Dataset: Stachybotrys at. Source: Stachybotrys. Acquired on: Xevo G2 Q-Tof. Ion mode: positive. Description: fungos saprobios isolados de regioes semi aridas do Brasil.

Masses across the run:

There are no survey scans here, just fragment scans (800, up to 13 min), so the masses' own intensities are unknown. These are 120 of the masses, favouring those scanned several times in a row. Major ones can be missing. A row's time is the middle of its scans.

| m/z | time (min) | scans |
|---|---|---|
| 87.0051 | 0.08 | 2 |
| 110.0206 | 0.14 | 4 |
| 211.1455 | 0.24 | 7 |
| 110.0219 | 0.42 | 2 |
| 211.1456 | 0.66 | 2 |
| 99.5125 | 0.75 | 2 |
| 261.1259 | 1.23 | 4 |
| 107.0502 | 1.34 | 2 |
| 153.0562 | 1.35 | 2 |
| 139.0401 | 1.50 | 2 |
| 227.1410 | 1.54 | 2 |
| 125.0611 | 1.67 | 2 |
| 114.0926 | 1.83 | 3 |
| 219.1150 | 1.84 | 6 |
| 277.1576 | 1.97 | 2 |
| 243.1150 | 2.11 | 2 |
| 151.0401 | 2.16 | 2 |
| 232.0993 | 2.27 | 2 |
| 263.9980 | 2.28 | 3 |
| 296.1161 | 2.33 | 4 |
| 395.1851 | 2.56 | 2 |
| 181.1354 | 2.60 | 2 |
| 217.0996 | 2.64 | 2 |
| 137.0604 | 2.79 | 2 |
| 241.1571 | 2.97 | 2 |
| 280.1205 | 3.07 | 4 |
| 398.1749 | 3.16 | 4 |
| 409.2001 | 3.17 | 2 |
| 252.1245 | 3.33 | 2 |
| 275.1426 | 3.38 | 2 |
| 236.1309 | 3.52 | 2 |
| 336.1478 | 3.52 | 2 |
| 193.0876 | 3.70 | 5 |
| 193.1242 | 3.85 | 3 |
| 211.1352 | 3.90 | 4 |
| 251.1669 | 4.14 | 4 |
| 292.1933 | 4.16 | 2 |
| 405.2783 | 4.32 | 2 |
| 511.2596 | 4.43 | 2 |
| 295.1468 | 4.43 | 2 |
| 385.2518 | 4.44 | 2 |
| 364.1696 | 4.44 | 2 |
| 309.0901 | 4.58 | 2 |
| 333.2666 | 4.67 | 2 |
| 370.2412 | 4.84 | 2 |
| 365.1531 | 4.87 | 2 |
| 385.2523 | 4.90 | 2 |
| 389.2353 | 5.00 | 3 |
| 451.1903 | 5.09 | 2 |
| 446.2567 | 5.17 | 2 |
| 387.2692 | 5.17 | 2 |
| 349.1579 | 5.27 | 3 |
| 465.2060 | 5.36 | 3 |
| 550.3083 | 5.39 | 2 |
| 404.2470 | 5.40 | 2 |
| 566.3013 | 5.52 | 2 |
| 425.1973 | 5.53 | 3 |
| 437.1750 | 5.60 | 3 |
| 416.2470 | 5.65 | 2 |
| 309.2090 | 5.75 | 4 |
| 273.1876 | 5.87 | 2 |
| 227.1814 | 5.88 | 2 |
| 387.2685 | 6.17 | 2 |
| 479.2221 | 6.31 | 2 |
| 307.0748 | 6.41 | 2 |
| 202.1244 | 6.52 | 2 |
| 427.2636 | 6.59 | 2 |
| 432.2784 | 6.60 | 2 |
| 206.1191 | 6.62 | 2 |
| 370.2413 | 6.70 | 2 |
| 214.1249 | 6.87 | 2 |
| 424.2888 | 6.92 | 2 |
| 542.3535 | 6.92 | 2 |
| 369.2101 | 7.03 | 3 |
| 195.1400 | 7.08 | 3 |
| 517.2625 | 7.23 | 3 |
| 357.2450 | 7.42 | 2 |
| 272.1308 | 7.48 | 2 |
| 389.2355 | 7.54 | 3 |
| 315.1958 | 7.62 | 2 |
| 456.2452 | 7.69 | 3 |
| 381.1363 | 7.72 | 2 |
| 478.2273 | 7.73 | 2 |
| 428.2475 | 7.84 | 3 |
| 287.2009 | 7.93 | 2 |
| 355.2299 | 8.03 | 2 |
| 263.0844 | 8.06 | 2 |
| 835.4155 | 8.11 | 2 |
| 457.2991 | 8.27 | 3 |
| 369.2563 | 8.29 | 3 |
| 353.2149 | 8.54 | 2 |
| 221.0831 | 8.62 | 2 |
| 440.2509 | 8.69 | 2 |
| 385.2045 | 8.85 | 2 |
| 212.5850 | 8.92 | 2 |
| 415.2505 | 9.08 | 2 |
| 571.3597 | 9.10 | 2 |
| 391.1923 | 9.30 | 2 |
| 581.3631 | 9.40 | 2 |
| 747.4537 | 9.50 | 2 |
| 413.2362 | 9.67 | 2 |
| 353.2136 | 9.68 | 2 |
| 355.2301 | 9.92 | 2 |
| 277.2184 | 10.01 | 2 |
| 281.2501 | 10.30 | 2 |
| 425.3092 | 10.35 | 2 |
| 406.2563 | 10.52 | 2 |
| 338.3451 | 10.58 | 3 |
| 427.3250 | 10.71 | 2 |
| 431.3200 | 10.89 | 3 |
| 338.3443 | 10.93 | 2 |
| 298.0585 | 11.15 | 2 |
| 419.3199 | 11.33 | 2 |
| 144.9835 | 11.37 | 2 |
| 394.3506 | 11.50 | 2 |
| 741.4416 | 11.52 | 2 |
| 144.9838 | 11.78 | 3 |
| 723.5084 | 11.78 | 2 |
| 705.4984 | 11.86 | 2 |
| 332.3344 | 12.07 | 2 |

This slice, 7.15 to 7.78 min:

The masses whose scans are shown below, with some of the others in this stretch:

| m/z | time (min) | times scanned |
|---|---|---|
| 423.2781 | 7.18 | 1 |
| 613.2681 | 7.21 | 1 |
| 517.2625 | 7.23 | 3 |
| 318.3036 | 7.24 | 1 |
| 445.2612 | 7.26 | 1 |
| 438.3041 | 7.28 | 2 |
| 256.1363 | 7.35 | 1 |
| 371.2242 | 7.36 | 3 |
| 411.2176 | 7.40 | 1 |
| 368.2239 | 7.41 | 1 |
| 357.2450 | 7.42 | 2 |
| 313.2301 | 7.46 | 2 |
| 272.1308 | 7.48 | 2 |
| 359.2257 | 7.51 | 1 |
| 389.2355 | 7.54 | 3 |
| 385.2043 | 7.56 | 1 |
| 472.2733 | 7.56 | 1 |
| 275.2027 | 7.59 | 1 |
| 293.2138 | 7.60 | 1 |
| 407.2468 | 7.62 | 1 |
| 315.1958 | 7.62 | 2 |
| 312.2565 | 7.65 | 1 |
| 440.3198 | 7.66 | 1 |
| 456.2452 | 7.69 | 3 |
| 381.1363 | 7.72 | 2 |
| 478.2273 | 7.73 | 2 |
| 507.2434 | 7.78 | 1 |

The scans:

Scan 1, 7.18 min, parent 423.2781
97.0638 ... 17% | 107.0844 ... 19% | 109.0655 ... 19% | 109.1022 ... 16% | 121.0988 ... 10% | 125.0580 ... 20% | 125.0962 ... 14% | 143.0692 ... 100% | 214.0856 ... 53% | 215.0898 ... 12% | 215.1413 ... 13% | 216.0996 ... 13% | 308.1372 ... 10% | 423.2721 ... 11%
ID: Best ion formula, uncertain: C24H39O6+. Estimated probability 0.58.
Assigned peaks: 423.2721: precursor; 215.1413: C15H19O+; 143.0692: C7H11O3+; 125.0962: C8H13O+; 109.0655: C7H9O+; 107.0844: C8H11+; 97.0638: C6H9O+

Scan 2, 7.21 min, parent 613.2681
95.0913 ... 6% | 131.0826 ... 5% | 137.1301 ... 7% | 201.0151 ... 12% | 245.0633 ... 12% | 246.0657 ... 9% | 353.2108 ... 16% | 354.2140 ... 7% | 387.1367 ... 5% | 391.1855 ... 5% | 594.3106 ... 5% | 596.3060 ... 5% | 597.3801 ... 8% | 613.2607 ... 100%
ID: Best ion formula, uncertain: C31H42NaO11+. Estimated probability 0.62.
Assigned peaks: 613.2607: precursor; 391.1855: C23H28NaO4+; 353.2108: C23H29O3+; 201.0151: C9H6NaO4+

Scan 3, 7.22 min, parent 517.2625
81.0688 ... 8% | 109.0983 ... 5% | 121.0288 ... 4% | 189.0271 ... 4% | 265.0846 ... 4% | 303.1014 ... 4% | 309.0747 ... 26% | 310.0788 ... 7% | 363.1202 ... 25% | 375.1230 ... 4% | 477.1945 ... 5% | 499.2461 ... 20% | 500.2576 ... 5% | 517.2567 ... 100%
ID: Precursor loses H2O to 499.2461.

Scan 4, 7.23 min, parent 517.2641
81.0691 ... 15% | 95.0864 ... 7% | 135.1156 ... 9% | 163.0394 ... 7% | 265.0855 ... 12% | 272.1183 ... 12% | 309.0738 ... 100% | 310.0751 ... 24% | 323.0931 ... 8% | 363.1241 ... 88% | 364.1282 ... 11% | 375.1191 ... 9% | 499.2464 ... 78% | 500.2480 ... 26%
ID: Precursor loses H2O to 499.2464. Small ions: 95.0864 C7H11+, 81.0691 C6H9+.

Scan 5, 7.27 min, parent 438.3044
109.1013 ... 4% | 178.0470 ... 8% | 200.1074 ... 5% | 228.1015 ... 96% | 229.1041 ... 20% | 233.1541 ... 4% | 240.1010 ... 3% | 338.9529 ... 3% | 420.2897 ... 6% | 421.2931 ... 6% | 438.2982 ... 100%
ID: Best ion formula, uncertain: C28H40NO3+. Estimated probability 0.58.
Possible structures for C28H39NO3 [M+H]+ (probability): Sambutoxin A, CCC(C)CC(C)C=C(C)C1OC(c2c(O)c(-c3ccccc3)cn(C)c2=O)CCC1C, p=0.20; none of these, p=0.80
Assigned peaks: 438.2982: precursor; 420.2897: C28H38NO2+ loss of H2O; 233.1541: C15H21O2+; 228.1015: C14H14NO2+; 200.1074: C13H14NO+; 109.1013: C8H13+

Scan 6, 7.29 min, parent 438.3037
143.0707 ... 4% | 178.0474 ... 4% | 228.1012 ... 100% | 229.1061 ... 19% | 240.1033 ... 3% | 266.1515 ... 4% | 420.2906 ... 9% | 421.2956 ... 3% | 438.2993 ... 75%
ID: Best ion formula, uncertain: C28H40NO3+. Estimated probability 0.58.
Possible structures for C28H39NO3 [M+H]+ (probability): Sambutoxin A, CCC(C)CC(C)C=C(C)C1OC(c2c(O)c(-c3ccccc3)cn(C)c2=O)CCC1C, p=0.19; none of these, p=0.81
Assigned peaks: 438.2993: precursor; 420.2906: C28H38NO2+ loss of H2O; 228.1012: C14H14NO2+

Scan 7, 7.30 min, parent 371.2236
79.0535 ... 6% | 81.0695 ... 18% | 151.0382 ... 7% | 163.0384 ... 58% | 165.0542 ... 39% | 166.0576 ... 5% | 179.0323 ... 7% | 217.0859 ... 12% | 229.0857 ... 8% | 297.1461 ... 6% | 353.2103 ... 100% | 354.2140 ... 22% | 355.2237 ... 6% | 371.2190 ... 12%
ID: The ion is C23H31O4+. Estimated probability 1.00.
Possible structures (probability): Daurichromenic acid, CC(C)=CCCC(C)=CCCC1(C)C=Cc2c(cc(C)c(C(=O)O)c2O)O1 as [M+H]+, p=0.10; CC(C)=CCCC(C)=CCCC1(C)Oc2c(C=O)c(CO)cc(O)c2CC1O as [M+H-H2O]+, p=0.10; none of these, p=0.80
Assigned peaks: 371.2190: precursor; 353.2103: C23H29O3+ loss of H2O; 297.1461: C19H21O3+ loss of C4H10O; 229.0857: C14H13O3+; 217.0859: C13H13O3+; 179.0323: C9H7O4+; 165.0542: C9H9O3+; 163.0384: C9H7O3+; 151.0382: C8H7O3+; 81.0695: C6H9+; 79.0535: C6H7+

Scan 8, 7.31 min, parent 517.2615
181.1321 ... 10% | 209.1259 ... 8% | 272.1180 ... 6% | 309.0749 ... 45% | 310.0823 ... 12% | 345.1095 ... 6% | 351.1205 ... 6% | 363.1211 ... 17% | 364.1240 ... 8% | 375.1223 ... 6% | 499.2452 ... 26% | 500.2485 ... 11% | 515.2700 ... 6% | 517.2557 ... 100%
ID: Precursor loses H2O to 499.2452.

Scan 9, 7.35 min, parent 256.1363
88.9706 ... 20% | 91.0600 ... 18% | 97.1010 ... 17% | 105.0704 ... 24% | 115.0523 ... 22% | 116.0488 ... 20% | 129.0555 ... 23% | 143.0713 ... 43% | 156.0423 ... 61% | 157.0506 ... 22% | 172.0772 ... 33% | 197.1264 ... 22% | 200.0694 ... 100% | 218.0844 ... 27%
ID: Small ions: 105.0704 C8H9+, 97.1010 C7H13+.

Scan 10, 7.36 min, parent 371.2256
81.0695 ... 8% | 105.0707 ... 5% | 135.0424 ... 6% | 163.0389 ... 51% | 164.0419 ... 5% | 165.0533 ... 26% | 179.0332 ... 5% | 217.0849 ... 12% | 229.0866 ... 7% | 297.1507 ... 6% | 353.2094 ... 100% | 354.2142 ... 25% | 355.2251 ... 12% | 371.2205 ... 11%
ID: The ion is C23H31O4+. Estimated probability 1.00.
Possible structures (probability): Daurichromenic acid, CC(C)=CCCC(C)=CCCC1(C)C=Cc2c(cc(C)c(C(=O)O)c2O)O1 as [M+H]+, p=0.10; CC(C)=CCCC(C)=CCCC1(C)Oc2c(C=O)c(CO)cc(O)c2CC1O as [M+H-H2O]+, p=0.10; none of these, p=0.80
Assigned peaks: 371.2205: precursor; 353.2094: C23H29O3+ loss of H2O; 229.0866: C14H13O3+; 217.0849: C13H13O3+; 179.0332: C9H7O4+; 165.0533: C9H9O3+; 163.0389: C9H7O3+; 105.0707: C8H9+; 81.0695: C6H9+

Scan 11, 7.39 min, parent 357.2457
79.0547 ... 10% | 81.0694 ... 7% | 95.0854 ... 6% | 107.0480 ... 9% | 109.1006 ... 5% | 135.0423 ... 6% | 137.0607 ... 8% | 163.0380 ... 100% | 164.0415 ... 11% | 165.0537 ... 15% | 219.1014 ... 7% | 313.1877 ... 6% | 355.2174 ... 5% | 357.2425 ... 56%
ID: The ion is C23H33O3+. Estimated probability 0.97.
Possible structures for C23H32O3 [M+H]+ (probability): CC(C)=CCCC(C)=CCCC(C)=CCc1c(O)cc(C)c(C=O)c1O, p=0.07; 1-Formylneogrifolin, CC(C)=CCCC(C)=CCCC(C)=CCc1c(C)c(C=O)cc(O)c1O, p=0.05; none of these, p=0.88
Assigned peaks: 357.2425: precursor; 219.1014: C13H15O3+; 165.0537: C9H9O3+; 163.0380: C9H7O3+; 109.1006: C8H13+; 107.0480: C7H7O+; 95.0854: C7H11+; 81.0694: C6H9+; 79.0547: C6H7+

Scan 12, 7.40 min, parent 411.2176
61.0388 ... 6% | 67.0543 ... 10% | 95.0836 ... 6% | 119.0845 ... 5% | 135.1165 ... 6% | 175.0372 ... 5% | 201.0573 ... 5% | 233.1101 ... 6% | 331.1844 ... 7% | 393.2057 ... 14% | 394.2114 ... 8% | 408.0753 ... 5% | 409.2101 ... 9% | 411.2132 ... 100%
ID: Best ion formula, uncertain: C23H32NaO5+.

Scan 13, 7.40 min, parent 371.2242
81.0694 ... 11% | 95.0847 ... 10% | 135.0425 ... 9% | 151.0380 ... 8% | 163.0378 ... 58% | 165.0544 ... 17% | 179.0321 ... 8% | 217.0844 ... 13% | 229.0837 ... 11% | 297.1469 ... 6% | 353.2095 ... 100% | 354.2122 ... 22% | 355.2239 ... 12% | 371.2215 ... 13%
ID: The ion is C23H31O4+. Estimated probability 1.00.
Possible structures (probability): Daurichromenic acid, CC(C)=CCCC(C)=CCCC1(C)C=Cc2c(cc(C)c(C(=O)O)c2O)O1 as [M+H]+, p=0.10; CC(C)=CCCC(C)=CCCC1(C)Oc2c(C=O)c(CO)cc(O)c2CC1O as [M+H-H2O]+, p=0.10; none of these, p=0.80
Assigned peaks: 371.2215: precursor; 353.2095: C23H29O3+ loss of H2O; 297.1469: C19H21O3+ loss of C4H10O; 217.0844: C13H13O3+; 165.0544: C9H9O3+; 163.0378: C9H7O3+; 151.0380: C8H7O3+; 95.0847: C7H11+; 81.0694: C6H9+

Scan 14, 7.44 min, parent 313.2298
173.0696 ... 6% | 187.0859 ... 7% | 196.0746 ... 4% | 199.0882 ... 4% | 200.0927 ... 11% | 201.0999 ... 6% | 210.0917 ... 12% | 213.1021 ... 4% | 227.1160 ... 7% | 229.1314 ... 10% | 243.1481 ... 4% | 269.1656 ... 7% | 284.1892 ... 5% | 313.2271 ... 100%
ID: Best ion formula, uncertain: C20H29N2O+. Estimated probability 0.51.
Assigned peaks: 313.2271: precursor; 284.1892: C18H24N2O+•; 269.1656: C17H21N2O+ loss of C3H8; 243.1481: C15H19N2O+ loss of C5H10; 229.1314: C14H17N2O+ loss of C6H12; 227.1160: C14H15N2O+ loss of C6H14; 213.1021: C13H13N2O+; 200.0927: C12H12N2O+•; 187.0859: C11H11N2O+; 173.0696: C10H9N2O+

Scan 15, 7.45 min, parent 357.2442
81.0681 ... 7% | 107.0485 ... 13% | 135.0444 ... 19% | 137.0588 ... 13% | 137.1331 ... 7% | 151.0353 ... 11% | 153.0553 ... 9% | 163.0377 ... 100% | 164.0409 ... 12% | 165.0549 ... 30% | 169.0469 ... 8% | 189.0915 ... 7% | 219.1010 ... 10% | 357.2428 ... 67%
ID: Likely formula C23H32O3 ([M+H]+, ion C23H33O3+). Estimated probability 0.82.
Possible structures for C23H32O3 [M+H]+ (probability): CC(C)=CCCC(C)=CCCC(C)=CCc1c(O)cc(C)c(C=O)c1O, p=0.14; 1-Formylneogrifolin, CC(C)=CCCC(C)=CCCC(C)=CCc1c(C)c(C=O)cc(O)c1O, p=0.07; none of these, p=0.79
Assigned peaks: 357.2428: precursor; 219.1010: C13H15O3+; 189.0915: C12H13O2+; 165.0549: C9H9O3+; 163.0377: C9H7O3+; 153.0553: C8H9O3+; 137.1331: C10H17+; 137.0588: C8H9O2+; 135.0444: C8H7O2+; 107.0485: C7H7O+

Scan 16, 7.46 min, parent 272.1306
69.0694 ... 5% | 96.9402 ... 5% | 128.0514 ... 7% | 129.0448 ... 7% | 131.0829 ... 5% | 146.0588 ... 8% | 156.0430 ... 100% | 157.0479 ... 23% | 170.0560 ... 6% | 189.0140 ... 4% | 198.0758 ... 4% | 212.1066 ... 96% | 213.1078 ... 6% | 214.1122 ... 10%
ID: Precursor loses C2H4O2 to 212.1066. Formula candidates: C16H18NO3+ 0.81. The first would be C16H17NO3 as [M+H]+. If C16H18NO3+: peaks explained: 212.1066 C14H14NO+, 156.0430 C10H6NO+, 146.0588 C9H8NO+, 69.0694 C5H9+.

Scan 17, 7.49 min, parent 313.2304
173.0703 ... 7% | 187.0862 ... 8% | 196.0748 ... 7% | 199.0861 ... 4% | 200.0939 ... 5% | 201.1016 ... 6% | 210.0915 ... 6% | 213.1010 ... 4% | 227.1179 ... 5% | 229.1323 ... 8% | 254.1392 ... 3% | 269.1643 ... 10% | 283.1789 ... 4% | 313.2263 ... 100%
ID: Best ion formula, uncertain: C20H29N2O+. Estimated probability 0.51.
Assigned peaks: 313.2263: precursor; 283.1789: C18H23N2O+ loss of C2H6; 269.1643: C17H21N2O+ loss of C3H8; 229.1323: C14H17N2O+ loss of C6H12; 227.1179: C14H15N2O+ loss of C6H14; 213.1010: C13H13N2O+; 201.1016: C12H13N2O+; 200.0939: C12H12N2O+•; 199.0861: C12H11N2O+; 187.0862: C11H11N2O+; 173.0703: C10H9N2O+

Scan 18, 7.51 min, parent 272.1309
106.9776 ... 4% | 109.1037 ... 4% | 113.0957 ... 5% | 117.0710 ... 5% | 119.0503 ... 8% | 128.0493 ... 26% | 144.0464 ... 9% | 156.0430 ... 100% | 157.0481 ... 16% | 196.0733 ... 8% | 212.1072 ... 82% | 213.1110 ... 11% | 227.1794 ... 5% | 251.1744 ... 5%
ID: Likely formula C16H17NO3 ([M+H]+, ion C16H18NO3+). Estimated probability 0.72.
Assigned peaks: 212.1072: C14H14NO+ loss of C2H4O2; 156.0430: C10H6NO+; 128.0493: C9H6N+; 113.0957: C7H13O+

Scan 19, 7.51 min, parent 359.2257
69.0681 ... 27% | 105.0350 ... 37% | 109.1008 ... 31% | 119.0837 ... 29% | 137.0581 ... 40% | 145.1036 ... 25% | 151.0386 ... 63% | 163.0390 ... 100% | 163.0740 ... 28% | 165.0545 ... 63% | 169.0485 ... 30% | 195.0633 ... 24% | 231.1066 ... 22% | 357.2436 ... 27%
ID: Small ions: 109.1008 C8H13+. Formula candidates: C17H36NaO4S+ 0.08.

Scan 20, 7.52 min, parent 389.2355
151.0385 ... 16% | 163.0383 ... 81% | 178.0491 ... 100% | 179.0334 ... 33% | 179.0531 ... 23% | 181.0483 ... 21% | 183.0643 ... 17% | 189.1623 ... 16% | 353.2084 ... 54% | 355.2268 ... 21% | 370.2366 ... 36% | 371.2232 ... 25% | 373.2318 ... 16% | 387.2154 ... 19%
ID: Likely formula C23H32O5 ([M+H]+, ion C23H33O5+).

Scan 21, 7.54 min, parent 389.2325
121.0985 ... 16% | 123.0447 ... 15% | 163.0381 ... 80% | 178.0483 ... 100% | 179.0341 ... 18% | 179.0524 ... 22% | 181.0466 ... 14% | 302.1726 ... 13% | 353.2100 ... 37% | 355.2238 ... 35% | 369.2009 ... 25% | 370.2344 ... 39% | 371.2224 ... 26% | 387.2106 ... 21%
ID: Small ions: 123.0447 C7H7O2+.

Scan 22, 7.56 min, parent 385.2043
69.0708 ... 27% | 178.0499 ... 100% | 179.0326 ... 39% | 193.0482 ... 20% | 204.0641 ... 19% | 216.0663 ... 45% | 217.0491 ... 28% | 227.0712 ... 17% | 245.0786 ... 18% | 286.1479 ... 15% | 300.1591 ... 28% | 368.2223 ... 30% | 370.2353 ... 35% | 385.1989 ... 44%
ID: Best ion formula, uncertain: C23H29O5+. A better scan would help confirm this. Some main peaks are unassigned, so the spectrum may be mixed.

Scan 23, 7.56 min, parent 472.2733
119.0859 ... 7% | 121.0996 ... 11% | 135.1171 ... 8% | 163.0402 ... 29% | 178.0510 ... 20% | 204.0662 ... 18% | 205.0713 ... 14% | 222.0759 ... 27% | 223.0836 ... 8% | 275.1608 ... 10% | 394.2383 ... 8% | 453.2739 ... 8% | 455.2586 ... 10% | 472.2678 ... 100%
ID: Best ion formula, uncertain: C27H38NO6+. Estimated probability 0.74.
Possible structures for C27H37NO6 [M+H]+ (probability): Memnobotrin B, CC(=O)OC1CCC2(C)C3Cc4c(O)cc5c(c4OC3(C)CCC2C1(C)C)CN(CCO)C5=O, p=0.14; none of these, p=0.86
Assigned peaks: 472.2678: precursor; 394.2383: C25H32NO3+ loss of C2H6O3; 223.0836: C11H13NO4+•; 222.0759: C11H12NO4+; 205.0713: C8H13O6+; 204.0662: C11H10NO3+; 135.1171: C10H15+; 119.0859: C9H11+

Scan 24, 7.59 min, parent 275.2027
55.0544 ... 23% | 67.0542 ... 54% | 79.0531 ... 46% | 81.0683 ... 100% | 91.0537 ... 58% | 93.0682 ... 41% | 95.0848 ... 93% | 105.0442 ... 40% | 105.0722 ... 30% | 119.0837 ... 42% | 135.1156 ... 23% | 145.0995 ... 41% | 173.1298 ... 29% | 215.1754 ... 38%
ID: The ion is C18H27O2+. Another ion of the same compound would help confirm this.

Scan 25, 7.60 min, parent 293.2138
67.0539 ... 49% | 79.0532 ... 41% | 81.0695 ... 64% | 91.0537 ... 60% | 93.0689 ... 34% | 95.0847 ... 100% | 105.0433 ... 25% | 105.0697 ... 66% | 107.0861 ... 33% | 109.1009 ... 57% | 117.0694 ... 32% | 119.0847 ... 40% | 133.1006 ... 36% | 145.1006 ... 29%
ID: The ion is C18H29O3+. Estimated probability 1.00.
Assigned peaks: 145.1006: C11H13+; 133.1006: C10H13+; 119.0847: C9H11+; 117.0694: C9H9+; 109.1009: C8H13+; 107.0861: C8H11+; 105.0697: C8H9+; 95.0847: C7H11+; 93.0689: C7H9+; 91.0537: C7H7+; 81.0695: C6H9+; 79.0532: C6H7+; 67.0539: C5H7+

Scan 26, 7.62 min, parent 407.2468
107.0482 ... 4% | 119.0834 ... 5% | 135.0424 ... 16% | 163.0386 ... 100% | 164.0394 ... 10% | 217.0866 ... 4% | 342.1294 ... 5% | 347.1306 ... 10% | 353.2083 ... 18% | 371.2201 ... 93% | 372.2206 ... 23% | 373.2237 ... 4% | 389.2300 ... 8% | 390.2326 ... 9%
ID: Likely formula C23H34O6 ([M+H]+, ion C23H35O6+). Estimated probability 0.81.
Possible structures for C23H34O6 [M+H]+ (probability): Strophanthidol, CC12CCC3C(CCC4(O)CC(O)CCC34CO)C1(O)CCC2C1=CC(=O)OC1, p=0.14; none of these, p=0.86
Assigned peaks: 389.2300: C23H33O5+ loss of H2O; 371.2201: C23H31O4+ loss of 2 H2O; 353.2083: C23H29O3+ loss of 3 H2O; 163.0386: C9H7O3+; 107.0482: C7H7O+

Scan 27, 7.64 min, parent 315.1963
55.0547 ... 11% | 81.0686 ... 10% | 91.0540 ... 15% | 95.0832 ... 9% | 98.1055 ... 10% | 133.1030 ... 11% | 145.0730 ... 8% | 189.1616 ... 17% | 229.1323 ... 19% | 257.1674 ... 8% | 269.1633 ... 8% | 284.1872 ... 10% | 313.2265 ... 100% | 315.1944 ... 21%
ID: The ion is C18H28NaO3+. Another ion of the same compound would help confirm this. Some main peaks are unassigned, so the spectrum may be mixed.

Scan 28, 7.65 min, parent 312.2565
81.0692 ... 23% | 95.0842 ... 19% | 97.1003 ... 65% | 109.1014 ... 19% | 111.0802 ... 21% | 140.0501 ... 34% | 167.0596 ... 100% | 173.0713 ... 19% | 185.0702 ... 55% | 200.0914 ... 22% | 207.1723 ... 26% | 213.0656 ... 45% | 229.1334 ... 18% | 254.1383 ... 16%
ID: Best ion formula, uncertain: C18H34NO3+. Some main peaks are unassigned, so the spectrum may be mixed.

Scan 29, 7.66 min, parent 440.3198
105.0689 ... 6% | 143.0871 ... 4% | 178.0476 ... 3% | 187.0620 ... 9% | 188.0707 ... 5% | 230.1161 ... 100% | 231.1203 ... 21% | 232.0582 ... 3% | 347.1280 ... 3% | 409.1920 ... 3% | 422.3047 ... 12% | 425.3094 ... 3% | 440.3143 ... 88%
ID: The ion is C28H42NO3+. Estimated probability 0.91.
Assigned peaks: 440.3143: precursor; 422.3047: C28H40NO2+ loss of H2O; 230.1161: C14H16NO2+; 188.0707: C11H10NO2+; 105.0689: C8H9+

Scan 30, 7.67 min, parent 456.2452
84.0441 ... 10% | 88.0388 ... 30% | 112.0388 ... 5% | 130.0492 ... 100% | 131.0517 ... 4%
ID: Formula candidates: C23H38NO6S+ 0.58. If C23H38NO6S+: fragments: 130.0492 C5H8NO3+, 112.0388 C5H6NO2+, 88.0388 C3H6NO2+, 84.0441 C4H6NO+.

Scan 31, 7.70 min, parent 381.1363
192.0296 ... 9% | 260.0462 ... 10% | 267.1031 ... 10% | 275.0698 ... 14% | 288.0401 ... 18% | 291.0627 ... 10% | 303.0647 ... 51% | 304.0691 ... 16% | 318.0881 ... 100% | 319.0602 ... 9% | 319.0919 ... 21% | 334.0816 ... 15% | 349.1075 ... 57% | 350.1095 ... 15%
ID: Best ion formula, uncertain: C22H21O6+. Estimated probability 0.58.
Assigned peaks: 349.1075: C21H17O5+ loss of CH4O; 334.0816: C20H14O5+•; 319.0602: C19H11O5+; 318.0881: C20H14O4+•; 303.0647: C19H11O4+; 291.0627: C18H11O4+ loss of C4H10O2; 275.0698: C18H11O3+

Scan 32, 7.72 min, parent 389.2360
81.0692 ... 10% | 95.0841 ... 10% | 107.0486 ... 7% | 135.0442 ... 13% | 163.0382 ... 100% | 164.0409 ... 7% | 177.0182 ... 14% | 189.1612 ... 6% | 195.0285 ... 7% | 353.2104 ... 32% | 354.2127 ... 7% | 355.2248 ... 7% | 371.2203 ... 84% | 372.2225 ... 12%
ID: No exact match. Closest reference: Ustusoic acid A, CC=CC=CC=CC(=O)OC1C=C(CO)C(O)(C(=O)O)C2(C)CCCC(C)(C)C12 ([M+H]+ 405.2272), shifted by -15.9949 (-O). That gives C23H32O5 ([M+H]+). The formula is firmer than the structure.
Assigned peaks: 353.2104: C23H29O3+ loss of 2 H2O; 163.0382: C9H7O3+; 135.0442: C8H7O2+; 107.0486: C7H7O+; 81.0692: C6H9+

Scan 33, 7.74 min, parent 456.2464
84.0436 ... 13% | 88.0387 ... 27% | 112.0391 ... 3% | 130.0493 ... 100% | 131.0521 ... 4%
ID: Formula candidates: C23H38NO6S+ 0.59. The first would be C23H37NO6S as [M+H]+. If C23H38NO6S+: fragments: 130.0493 C5H8NO3+, 88.0387 C3H6NO2+, 84.0436 C4H6NO+.

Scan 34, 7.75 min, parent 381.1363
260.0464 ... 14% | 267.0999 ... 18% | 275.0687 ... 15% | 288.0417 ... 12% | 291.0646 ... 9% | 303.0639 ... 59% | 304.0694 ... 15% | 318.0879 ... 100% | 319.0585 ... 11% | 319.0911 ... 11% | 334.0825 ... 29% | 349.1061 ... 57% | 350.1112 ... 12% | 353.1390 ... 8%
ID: Best ion formula, uncertain: C22H21O6+. Estimated probability 0.58.
Assigned peaks: 353.1390: C21H21O5+ loss of CO; 349.1061: C21H17O5+ loss of CH4O; 334.0825: C20H14O5+•; 319.0585: C19H11O5+; 318.0879: C20H14O4+•; 303.0639: C19H11O4+; 291.0646: C18H11O4+ loss of C4H10O2; 275.0687: C18H11O3+; 267.0999: C17H15O3+

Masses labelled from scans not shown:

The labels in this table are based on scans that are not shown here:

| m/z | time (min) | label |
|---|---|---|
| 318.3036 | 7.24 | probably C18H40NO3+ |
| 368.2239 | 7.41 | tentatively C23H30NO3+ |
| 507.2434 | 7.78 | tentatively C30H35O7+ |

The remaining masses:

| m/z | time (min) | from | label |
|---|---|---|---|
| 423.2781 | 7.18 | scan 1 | tentatively C24H39O6+ |
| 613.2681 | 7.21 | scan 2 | tentatively C31H42NaO11+ |
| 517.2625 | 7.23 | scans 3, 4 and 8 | not assigned |
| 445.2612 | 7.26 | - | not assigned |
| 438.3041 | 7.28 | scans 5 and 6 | tentatively C28H40NO3+ |
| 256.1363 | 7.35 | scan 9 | not assigned |
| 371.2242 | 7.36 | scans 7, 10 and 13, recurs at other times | C23H31O4+ (perhaps background, or a peak's tail) |
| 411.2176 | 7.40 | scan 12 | tentatively C23H32NaO5+ |
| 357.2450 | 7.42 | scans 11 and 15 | probably C23H32O3 [M+H]+ |
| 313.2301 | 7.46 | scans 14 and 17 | tentatively C20H29N2O+ |
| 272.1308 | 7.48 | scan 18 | probably C16H17NO3 [M+H]+ |
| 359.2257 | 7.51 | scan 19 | not assigned |
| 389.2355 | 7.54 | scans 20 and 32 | probably C23H32O5 [M+H]+ |
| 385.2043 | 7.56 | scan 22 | tentatively C23H29O5+ (the spectrum may be mixed) |
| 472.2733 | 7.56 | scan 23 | tentatively C27H38NO6+ |
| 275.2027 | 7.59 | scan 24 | probably C18H27O2+ |
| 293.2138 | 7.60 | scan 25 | C18H29O3+ |
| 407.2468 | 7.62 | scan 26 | probably C23H34O6 [M+H]+ |
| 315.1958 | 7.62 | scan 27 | probably C18H28NaO3+ (the spectrum may be mixed) |
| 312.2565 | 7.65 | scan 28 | tentatively C18H34NO3+ (the spectrum may be mixed) |
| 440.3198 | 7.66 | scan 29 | C28H42NO3+ |
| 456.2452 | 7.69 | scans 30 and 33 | not assigned |
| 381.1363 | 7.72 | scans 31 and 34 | tentatively C22H21O6+ |
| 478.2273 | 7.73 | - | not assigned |